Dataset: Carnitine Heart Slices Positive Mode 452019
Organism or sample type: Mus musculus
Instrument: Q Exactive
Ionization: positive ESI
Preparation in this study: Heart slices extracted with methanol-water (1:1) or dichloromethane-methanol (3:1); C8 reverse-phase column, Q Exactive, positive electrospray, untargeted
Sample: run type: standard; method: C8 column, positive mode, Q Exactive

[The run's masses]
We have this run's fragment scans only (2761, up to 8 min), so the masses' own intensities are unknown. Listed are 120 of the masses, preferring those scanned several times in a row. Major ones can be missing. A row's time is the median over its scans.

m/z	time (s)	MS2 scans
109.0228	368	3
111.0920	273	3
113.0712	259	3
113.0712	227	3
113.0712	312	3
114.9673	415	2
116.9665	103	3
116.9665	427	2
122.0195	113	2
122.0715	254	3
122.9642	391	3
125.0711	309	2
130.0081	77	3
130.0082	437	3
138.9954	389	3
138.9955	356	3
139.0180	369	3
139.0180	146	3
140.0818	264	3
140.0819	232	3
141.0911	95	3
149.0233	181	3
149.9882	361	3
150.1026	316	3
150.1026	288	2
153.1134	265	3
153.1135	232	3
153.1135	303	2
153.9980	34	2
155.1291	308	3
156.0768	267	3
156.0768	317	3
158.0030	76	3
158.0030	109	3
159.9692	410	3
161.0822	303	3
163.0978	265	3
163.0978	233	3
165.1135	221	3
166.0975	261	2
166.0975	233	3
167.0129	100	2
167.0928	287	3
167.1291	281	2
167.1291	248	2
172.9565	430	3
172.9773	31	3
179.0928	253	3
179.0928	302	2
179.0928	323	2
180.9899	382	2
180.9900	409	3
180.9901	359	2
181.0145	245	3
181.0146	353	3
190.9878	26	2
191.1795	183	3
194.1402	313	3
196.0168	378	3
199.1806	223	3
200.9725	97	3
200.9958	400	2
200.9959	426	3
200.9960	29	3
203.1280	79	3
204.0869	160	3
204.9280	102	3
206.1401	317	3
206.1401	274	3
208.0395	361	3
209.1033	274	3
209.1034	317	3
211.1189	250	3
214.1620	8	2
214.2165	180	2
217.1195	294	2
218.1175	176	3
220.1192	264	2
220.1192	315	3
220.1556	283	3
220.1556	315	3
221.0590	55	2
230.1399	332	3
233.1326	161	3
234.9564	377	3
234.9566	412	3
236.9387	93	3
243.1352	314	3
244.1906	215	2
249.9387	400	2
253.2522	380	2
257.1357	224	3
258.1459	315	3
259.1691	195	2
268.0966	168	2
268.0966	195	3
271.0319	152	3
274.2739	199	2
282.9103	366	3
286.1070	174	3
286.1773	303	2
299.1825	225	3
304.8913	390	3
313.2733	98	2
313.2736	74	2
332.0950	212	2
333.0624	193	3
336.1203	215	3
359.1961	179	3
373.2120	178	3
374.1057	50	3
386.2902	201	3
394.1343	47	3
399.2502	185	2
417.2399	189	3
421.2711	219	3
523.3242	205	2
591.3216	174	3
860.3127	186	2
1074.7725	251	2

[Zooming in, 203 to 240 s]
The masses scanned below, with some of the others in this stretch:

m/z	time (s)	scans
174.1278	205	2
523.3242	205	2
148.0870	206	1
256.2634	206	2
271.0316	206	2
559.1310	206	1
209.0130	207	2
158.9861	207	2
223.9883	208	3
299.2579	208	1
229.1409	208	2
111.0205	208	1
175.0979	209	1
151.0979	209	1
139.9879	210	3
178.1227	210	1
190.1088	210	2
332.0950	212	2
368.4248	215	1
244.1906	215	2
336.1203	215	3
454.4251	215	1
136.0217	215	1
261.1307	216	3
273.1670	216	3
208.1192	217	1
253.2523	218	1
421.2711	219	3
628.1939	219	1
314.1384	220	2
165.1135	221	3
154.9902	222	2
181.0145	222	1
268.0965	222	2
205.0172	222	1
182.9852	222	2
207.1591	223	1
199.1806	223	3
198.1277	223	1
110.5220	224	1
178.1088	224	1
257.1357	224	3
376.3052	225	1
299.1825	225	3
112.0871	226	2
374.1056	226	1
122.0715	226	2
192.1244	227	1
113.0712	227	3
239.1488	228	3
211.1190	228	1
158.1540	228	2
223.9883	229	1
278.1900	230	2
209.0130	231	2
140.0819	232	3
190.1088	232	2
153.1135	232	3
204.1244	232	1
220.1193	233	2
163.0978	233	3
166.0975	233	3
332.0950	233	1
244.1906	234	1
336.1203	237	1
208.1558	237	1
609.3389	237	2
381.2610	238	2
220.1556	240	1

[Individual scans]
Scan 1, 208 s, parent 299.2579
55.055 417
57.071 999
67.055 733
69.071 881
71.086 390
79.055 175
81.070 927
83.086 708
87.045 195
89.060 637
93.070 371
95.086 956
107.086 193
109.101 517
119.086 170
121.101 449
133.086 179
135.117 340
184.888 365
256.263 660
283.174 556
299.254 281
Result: Composition C18H35O3+; not identified further. (p = 1.00).
Peak formulas, by exact mass:
- 135.117 C10H15+
- 121.101 C9H13+
- 119.086 C9H11+
- 109.101 C8H13+
- 107.086 C8H11+
- 95.086 C7H11+
- 93.070 C7H9+
- 87.045 C4H7O2+
- 83.086 C6H11+
- 81.070 C6H9+
- 79.055 C6H7+
- 71.086 C5H11+
- 69.071 C5H9+
- 67.055 C5H7+
- 57.071 C4H9+
- 55.055 C4H7+

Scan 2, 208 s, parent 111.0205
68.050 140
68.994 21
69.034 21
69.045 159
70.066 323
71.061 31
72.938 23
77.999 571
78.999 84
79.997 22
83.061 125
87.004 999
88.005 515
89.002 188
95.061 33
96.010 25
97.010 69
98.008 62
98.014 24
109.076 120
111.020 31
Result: Unknown.

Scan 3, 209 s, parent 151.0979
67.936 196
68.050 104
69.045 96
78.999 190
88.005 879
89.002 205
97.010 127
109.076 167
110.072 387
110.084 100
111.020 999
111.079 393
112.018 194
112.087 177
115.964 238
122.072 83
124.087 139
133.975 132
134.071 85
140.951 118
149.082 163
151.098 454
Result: Tentative composition C7H11N4+. A better scan would help confirm this. Much of the strong signal is not assigned to this ion.

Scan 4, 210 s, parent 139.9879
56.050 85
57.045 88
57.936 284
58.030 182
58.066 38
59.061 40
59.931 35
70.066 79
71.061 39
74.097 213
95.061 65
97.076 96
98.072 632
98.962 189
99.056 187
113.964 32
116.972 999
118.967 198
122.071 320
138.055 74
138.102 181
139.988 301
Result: Unknown.

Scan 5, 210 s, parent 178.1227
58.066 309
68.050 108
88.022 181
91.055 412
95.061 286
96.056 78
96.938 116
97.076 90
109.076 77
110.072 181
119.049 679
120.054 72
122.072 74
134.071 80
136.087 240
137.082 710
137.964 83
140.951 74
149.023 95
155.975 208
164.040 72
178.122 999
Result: Composition C11H16NO+; not identified further.

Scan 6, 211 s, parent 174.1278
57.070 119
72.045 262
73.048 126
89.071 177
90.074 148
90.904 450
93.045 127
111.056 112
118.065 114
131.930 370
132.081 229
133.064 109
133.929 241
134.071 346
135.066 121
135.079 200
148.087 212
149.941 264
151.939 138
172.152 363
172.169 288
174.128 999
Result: Tentative composition C12H16N+. Much of the strong signal is not assigned to this ion.

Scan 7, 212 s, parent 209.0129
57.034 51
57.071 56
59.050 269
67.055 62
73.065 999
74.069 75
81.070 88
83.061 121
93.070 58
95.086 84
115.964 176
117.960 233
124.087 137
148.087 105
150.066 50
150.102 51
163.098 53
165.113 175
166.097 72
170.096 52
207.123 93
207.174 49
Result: Low-mass fragments fit 73.065 C4H9O+.

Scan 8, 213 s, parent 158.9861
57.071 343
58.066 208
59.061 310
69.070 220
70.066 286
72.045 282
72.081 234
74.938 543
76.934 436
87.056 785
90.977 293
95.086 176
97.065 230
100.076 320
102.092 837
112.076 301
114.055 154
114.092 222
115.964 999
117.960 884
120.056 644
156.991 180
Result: No annotation.

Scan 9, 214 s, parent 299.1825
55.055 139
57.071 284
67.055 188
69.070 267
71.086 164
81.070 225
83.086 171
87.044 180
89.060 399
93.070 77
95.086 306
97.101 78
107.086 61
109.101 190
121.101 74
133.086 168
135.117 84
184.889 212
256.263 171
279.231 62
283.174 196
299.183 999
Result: Low-mass fragments fit 135.117 C10H15+, 133.086 C6H13O3+, 121.101 C9H13+, 109.101 C8H13+, 107.086 C8H11+, 97.101 C7H13+, 95.086 C7H11+, 93.070 C7H9+, 89.060 C4H9O2+, 87.044 C4H7O2+, 83.086 C6H11+, 81.070 C6H9+, 71.086 C5H11+, 69.070 C5H9+, 67.055 C5H7+. Often a marker: 133.086 (polyethylene glycol unit), 89.060 (polyethylene glycol unit); isomers are possible.

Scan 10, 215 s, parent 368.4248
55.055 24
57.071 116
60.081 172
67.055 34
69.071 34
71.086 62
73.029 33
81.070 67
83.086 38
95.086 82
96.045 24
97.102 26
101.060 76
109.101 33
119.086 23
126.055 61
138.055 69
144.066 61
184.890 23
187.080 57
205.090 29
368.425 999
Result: Tentative composition C25H54N+.

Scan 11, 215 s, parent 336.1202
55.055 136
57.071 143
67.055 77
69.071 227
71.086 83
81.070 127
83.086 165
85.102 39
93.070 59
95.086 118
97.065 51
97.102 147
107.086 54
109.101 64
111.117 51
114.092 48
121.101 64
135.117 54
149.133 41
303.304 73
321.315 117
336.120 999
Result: Tentatively Coumarin 314, CCOC(=O)c1cc2cc3c4c(c2oc1=O)CCCN4CCC3 (C18H19NO4, [M+Na]+). This ion alone may not settle the call. (p = 0.63).
Peak formulas, by exact mass:
- 336.120 C18H19NNaO4+ (precursor)
- 135.117 C10H15+
- 121.101 C9H13+
- 114.092 C6H12NO+
- 111.117 C8H15+
- 109.101 C8H13+
- 107.086 C8H11+
- 97.102 C7H13+
- 97.065 C6H9O+
- 95.086 C7H11+
- 93.070 C7H9+
- 85.102 C6H13+
- 83.086 C6H11+
- 81.070 C6H9+
- 71.086 C5H11+
- 69.071 C5H9+
- 67.055 C5H7+
- 57.071 C4H9+
- 55.055 C4H7+

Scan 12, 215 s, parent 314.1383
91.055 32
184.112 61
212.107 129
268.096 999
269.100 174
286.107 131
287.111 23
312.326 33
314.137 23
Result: Likely Coumarin 314, CCOC(=O)c1cc2cc3c4c(c2oc1=O)CCCN4CCC3 (C18H19NO4, [M+H]+). (p = 0.89). Class: Coumarins and derivatives.
Peak formulas, by exact mass:
- 314.137 C18H20NO4+ (precursor)
- 286.107 C16H16NO4+
- 268.096 C16H14NO3+
- 212.107 C14H14NO+
- 184.112 C13H14N+
Candidates for C18H19NO4 [M+H]+, with the chance of each:
- Coumarin 314, CCOC(=O)c1cc2cc3c4c(c2oc1=O)CCCN4CCC3: 89%
- other: 11%

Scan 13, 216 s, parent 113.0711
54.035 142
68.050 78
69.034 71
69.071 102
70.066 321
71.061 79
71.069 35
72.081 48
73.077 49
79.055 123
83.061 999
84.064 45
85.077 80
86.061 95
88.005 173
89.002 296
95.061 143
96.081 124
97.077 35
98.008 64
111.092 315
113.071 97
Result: Likely formula C5H8N2O ([M+H]+, ion C5H9N2O+). (p = 0.74).
Peak formulas, by exact mass:
- 113.071 C5H9N2O+ (precursor)
- 95.061 C5H7N2+
- 86.061 C4H8NO+
- 85.077 C4H9N2+
- 83.061 C4H7N2+
- 71.061 C3H7N2+
- 70.066 C4H8N+
- 69.034 C4H5O+
- 68.050 C4H6N+
- 54.035 C3H4N+
Candidates for C5H8N2O [M+H]+, with the chance of each:
- 2H-pyrimidin-1-ylmethanol, OCN1C=CC=NC1: 5%
- 3-(2-oxoethylamino)propanenitrile, N#CCCNCC=O: 5%
- other: 90%

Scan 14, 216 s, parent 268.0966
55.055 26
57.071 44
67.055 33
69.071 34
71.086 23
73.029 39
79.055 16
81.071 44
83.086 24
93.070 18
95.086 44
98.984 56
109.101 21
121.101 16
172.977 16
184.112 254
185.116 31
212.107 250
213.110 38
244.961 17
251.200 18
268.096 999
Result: Tentative composition C16H14NO3+. Possibly formed in the source. (p = 0.88).
Peak formulas, by exact mass:
- 268.096 C16H14NO3+ (precursor)
- 212.107 C14H14NO+
- 184.112 C13H14N+
- 93.070 C7H9+
- 81.071 C6H9+
- 79.055 C6H7+
- 73.029 C3H5O2+
- 67.055 C5H7+
- 55.055 C4H7+

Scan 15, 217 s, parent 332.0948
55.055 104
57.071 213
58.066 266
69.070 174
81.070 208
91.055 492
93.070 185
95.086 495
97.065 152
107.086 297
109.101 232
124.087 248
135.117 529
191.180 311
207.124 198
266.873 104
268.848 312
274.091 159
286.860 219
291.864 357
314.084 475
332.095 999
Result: Tentative composition C11H19NNaO9+. The call may need more than this one scan. (p = 0.62).
Peak formulas, by exact mass:
- 332.095 C11H19NNaO9+ (precursor)
- 314.084 C11H17NNaO8+
- 274.091 C9H17NNaO7+
- 207.124 C9H19O5+
- 109.101 C8H13+
- 107.086 C8H11+
- 97.065 C6H9O+
- 95.086 C7H11+
- 93.070 C7H9+
- 91.055 C7H7+
- 81.070 C6H9+
- 69.070 C5H9+
- 58.066 C3H8N+
- 57.071 C4H9+
- 55.055 C4H7+
Candidates for C11H19NO9 [M+Na]+, with the chance of each:
- N-acetylneuraminate, CC(=O)NC1C(O)CC(O)(C(=O)O)OC1C(O)C(O)CO: 20%
- CC(O)C(O)C1OC(O)(C(=O)O)CC(O)C1NC(=O)CO: 3%
- other: 77%

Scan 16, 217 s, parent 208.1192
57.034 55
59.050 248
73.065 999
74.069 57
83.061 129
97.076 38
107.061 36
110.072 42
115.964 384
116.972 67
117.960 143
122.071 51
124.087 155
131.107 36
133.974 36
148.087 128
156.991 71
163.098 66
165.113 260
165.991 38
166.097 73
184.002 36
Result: Composition C9H14N5O+; not identified further. This ion alone may not settle the call. (p = 0.93).
Peak formulas, by exact mass:
- 166.097 C8H12N3O+
- 165.113 C8H13N4+
- 163.098 C8H11N4+
- 148.087 C8H10N3+
- 124.087 C6H10N3+
- 122.071 C6H8N3+
- 110.072 C5H8N3+
- 83.061 C4H7N2+
- 73.065 C4H9O+
- 59.050 C3H7O+
- 57.034 C3H5O+

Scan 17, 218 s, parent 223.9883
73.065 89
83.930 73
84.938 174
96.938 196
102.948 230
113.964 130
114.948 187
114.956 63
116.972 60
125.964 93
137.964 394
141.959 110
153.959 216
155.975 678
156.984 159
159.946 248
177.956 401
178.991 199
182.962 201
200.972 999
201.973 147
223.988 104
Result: Reads as inorganic or metal-containing ion. (p = 0.80)

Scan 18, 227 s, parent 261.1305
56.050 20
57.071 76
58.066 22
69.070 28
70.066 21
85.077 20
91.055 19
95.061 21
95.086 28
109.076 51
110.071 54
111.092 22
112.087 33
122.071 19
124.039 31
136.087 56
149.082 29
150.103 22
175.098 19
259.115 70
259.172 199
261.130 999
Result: Low-mass fragments fit 150.103 C8H12N3+, 149.082 C7H9N4+, 124.039 C6H6NO2+, 122.071 C6H8N3+, 111.092 C6H11N2+, 110.071 C5H8N3+, 95.086 C7H11+, 95.061 C5H7N2+, 91.055 C7H7+, 69.070 C5H9+. Often a marker: 110.071 (histidine immonium); isomers are possible.

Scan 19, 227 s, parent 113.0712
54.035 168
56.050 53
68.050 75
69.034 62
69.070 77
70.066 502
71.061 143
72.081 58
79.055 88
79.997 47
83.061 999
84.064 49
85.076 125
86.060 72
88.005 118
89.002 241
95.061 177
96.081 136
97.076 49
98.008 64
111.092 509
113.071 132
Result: Likely formula C5H8N2O ([M+H]+, ion C5H9N2O+). (p = 0.74).
Peak formulas, by exact mass:
- 113.071 C5H9N2O+ (precursor)
- 95.061 C5H7N2+
- 86.060 C4H8NO+
- 85.076 C4H9N2+
- 83.061 C4H7N2+
- 71.061 C3H7N2+
- 70.066 C4H8N+
- 69.034 C4H5O+
- 68.050 C4H6N+
- 56.050 C3H6N+
- 54.035 C3H4N+
Candidates for C5H8N2O [M+H]+, with the chance of each:
- 2H-pyrimidin-1-ylmethanol, OCN1C=CC=NC1: 5%
- 3-(2-oxoethylamino)propanenitrile, N#CCCNCC=O: 5%
- other: 90%

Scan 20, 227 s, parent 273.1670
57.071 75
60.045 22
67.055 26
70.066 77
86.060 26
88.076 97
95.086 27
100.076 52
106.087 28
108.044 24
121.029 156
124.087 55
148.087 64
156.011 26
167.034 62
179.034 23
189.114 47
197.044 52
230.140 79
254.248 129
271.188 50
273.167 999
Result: Low-mass fragments fit 148.087 C8H10N3+, 124.087 C6H10N3+, 108.044 C6H6NO+, 106.087 C4H12NO2+, 100.076 C5H10NO+, 95.086 C7H11+, 88.076 C4H10NO+, 86.060 C4H8NO+, 70.066 C4H8N+, 60.045 C2H6NO+. Often a marker: 70.066 (proline immonium); isomers are possible.

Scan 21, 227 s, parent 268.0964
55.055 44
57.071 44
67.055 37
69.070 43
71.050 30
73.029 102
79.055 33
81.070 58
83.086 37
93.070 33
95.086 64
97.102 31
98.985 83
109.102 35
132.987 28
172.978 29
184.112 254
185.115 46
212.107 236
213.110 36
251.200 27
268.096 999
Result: Tentative composition C16H14NO3+. Possibly formed in the source. (p = 0.88).
Peak formulas, by exact mass:
- 268.096 C16H14NO3+ (precursor)
- 212.107 C14H14NO+
- 184.112 C13H14N+
- 93.070 C7H9+
- 81.070 C6H9+
- 79.055 C6H7+
- 73.029 C3H5O2+
- 71.050 C4H7O+
- 67.055 C5H7+
- 55.055 C4H7+

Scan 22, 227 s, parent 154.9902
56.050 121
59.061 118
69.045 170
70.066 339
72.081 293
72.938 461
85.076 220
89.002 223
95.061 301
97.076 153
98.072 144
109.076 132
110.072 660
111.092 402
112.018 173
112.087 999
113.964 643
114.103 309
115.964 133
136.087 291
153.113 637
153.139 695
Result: Unassigned.

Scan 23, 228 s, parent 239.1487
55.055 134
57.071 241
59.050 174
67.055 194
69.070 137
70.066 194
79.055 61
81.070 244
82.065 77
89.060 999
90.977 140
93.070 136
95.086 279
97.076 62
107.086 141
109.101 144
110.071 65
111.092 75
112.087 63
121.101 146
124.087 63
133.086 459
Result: Low-mass fragments fit 133.086 C6H13O3+, 124.087 C6H10N3+, 112.087 C5H10N3+, 111.092 C6H11N2+, 110.071 C5H8N3+, 97.076 C5H9N2+, 95.086 C7H11+, 93.070 C7H9+, 89.060 C4H9O2+, 82.065 C5H8N+, 79.055 C6H7+, 69.070 C5H9+, 67.055 C5H7+. Often a marker: 133.086 (polyethylene glycol unit), 89.060 (polyethylene glycol unit); isomers are possible.

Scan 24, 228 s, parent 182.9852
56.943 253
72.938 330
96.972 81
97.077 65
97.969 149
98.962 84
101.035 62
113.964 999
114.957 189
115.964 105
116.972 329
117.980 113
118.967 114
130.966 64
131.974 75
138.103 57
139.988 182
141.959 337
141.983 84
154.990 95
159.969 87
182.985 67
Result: Reads as inorganic or metal-containing ion. (p = 0.65)

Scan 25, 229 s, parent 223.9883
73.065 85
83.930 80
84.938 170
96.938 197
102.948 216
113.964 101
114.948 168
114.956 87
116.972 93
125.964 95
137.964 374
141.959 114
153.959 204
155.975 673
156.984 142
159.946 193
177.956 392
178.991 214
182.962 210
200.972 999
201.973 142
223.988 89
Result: Reads as inorganic or metal-containing ion. (p = 0.80)

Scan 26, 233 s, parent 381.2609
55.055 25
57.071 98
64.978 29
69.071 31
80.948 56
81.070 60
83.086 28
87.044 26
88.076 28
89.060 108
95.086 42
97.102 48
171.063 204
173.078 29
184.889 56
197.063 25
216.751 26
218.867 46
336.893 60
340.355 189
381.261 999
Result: Tentative composition C20H38NaO5+. (p = 0.53).
Peak formulas, by exact mass:
- 381.261 C20H38NaO5+ (precursor)
- 173.078 C6H14NaO4+
- 171.063 C6H12NaO4+
- 97.102 C7H13+
- 95.086 C7H11+
- 87.044 C4H7O2+
- 83.086 C6H11+
- 81.070 C6H9+
- 69.071 C5H9+
- 57.071 C4H9+
- 55.055 C4H7+

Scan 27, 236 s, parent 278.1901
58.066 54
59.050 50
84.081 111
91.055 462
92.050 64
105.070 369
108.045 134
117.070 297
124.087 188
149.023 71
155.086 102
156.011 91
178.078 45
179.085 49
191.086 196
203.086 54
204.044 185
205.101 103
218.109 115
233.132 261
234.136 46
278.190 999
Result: Composition C20H24N+; not identified further. (p = 1.00). Class: Dibenzocycloheptenes.
Peak formulas, by exact mass:
- 278.190 C20H24N+ (precursor)
- 233.132 C18H17+
- 218.109 C17H14+•
- 205.101 C16H13+
- 191.086 C15H11+
- 179.085 C14H11+
- 155.086 C12H11+
- 117.070 C9H9+
- 105.070 C8H9+
- 92.050 C6H6N+
- 91.055 C7H7+
- 84.081 C5H10N+
- 58.066 C3H8N+

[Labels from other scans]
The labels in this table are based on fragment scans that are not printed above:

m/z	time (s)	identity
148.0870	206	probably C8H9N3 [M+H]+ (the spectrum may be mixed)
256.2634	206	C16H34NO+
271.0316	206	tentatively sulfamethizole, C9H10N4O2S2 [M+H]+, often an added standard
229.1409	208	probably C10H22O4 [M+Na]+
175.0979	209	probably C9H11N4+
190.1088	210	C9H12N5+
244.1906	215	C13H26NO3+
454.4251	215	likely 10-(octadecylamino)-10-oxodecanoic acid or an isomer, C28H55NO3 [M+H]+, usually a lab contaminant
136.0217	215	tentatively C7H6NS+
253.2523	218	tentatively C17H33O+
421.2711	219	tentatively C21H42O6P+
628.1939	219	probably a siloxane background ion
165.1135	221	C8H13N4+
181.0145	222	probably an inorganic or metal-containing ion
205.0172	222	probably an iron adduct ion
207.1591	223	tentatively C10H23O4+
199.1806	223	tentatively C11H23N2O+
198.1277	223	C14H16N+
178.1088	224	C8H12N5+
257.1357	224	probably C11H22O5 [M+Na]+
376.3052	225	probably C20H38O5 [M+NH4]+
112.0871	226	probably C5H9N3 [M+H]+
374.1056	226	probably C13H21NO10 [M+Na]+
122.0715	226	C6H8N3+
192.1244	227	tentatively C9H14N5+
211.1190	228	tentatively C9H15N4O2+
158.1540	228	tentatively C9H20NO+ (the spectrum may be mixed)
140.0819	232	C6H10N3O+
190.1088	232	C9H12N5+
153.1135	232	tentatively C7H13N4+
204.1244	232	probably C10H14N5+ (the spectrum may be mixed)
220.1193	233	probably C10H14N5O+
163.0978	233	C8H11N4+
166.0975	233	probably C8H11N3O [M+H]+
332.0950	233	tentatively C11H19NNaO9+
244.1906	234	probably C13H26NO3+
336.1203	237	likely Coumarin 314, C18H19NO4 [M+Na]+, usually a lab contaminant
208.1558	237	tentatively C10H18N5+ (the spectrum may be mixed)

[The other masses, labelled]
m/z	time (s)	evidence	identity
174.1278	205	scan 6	tentatively C12H16N+ (the spectrum may be mixed)
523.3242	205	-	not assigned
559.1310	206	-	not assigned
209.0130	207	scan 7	not assigned
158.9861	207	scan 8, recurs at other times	not assigned (perhaps background, or a peak's tail)
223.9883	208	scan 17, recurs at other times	probably an inorganic or metal-containing ion (perhaps background, or a peak's tail)
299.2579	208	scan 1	C18H35O3+
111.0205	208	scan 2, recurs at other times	not assigned (perhaps background, or a peak's tail)
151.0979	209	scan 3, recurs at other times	tentatively C7H11N4+ (the spectrum may be mixed) (perhaps background, or a peak's tail)
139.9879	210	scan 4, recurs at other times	not assigned (perhaps background, or a peak's tail)
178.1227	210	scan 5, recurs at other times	probably C11H16NO+ (perhaps background, or a peak's tail)
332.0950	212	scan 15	tentatively C11H19NNaO9+
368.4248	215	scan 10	tentatively C25H54N+
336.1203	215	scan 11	tentatively Coumarin 314, C18H19NO4 [M+Na]+, usually a lab contaminant
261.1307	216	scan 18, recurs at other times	not assigned (perhaps background, or a peak's tail)
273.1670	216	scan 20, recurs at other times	not assigned (perhaps background, or a peak's tail)
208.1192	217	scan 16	probably C9H14N5O+
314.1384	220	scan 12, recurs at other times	likely Coumarin 314, C18H19NO4 [M+H]+, usually a lab contaminant (perhaps background, or a peak's tail)
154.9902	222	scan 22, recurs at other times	not assigned (perhaps background, or a peak's tail)
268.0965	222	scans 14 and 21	tentatively C16H14NO3+
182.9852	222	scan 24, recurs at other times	probably an inorganic or metal-containing ion (perhaps background, or a peak's tail)
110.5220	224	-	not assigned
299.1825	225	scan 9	not assigned
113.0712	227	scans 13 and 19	probably C5H8N2O [M+H]+
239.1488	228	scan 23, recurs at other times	not assigned (perhaps background, or a peak's tail)
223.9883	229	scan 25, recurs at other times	probably an inorganic or metal-containing ion (perhaps background, or a peak's tail)
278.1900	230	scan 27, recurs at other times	C20H24N+ (perhaps background, or a peak's tail)
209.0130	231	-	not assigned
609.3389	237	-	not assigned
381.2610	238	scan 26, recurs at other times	tentatively C20H38NaO5+ (perhaps background, or a peak's tail)
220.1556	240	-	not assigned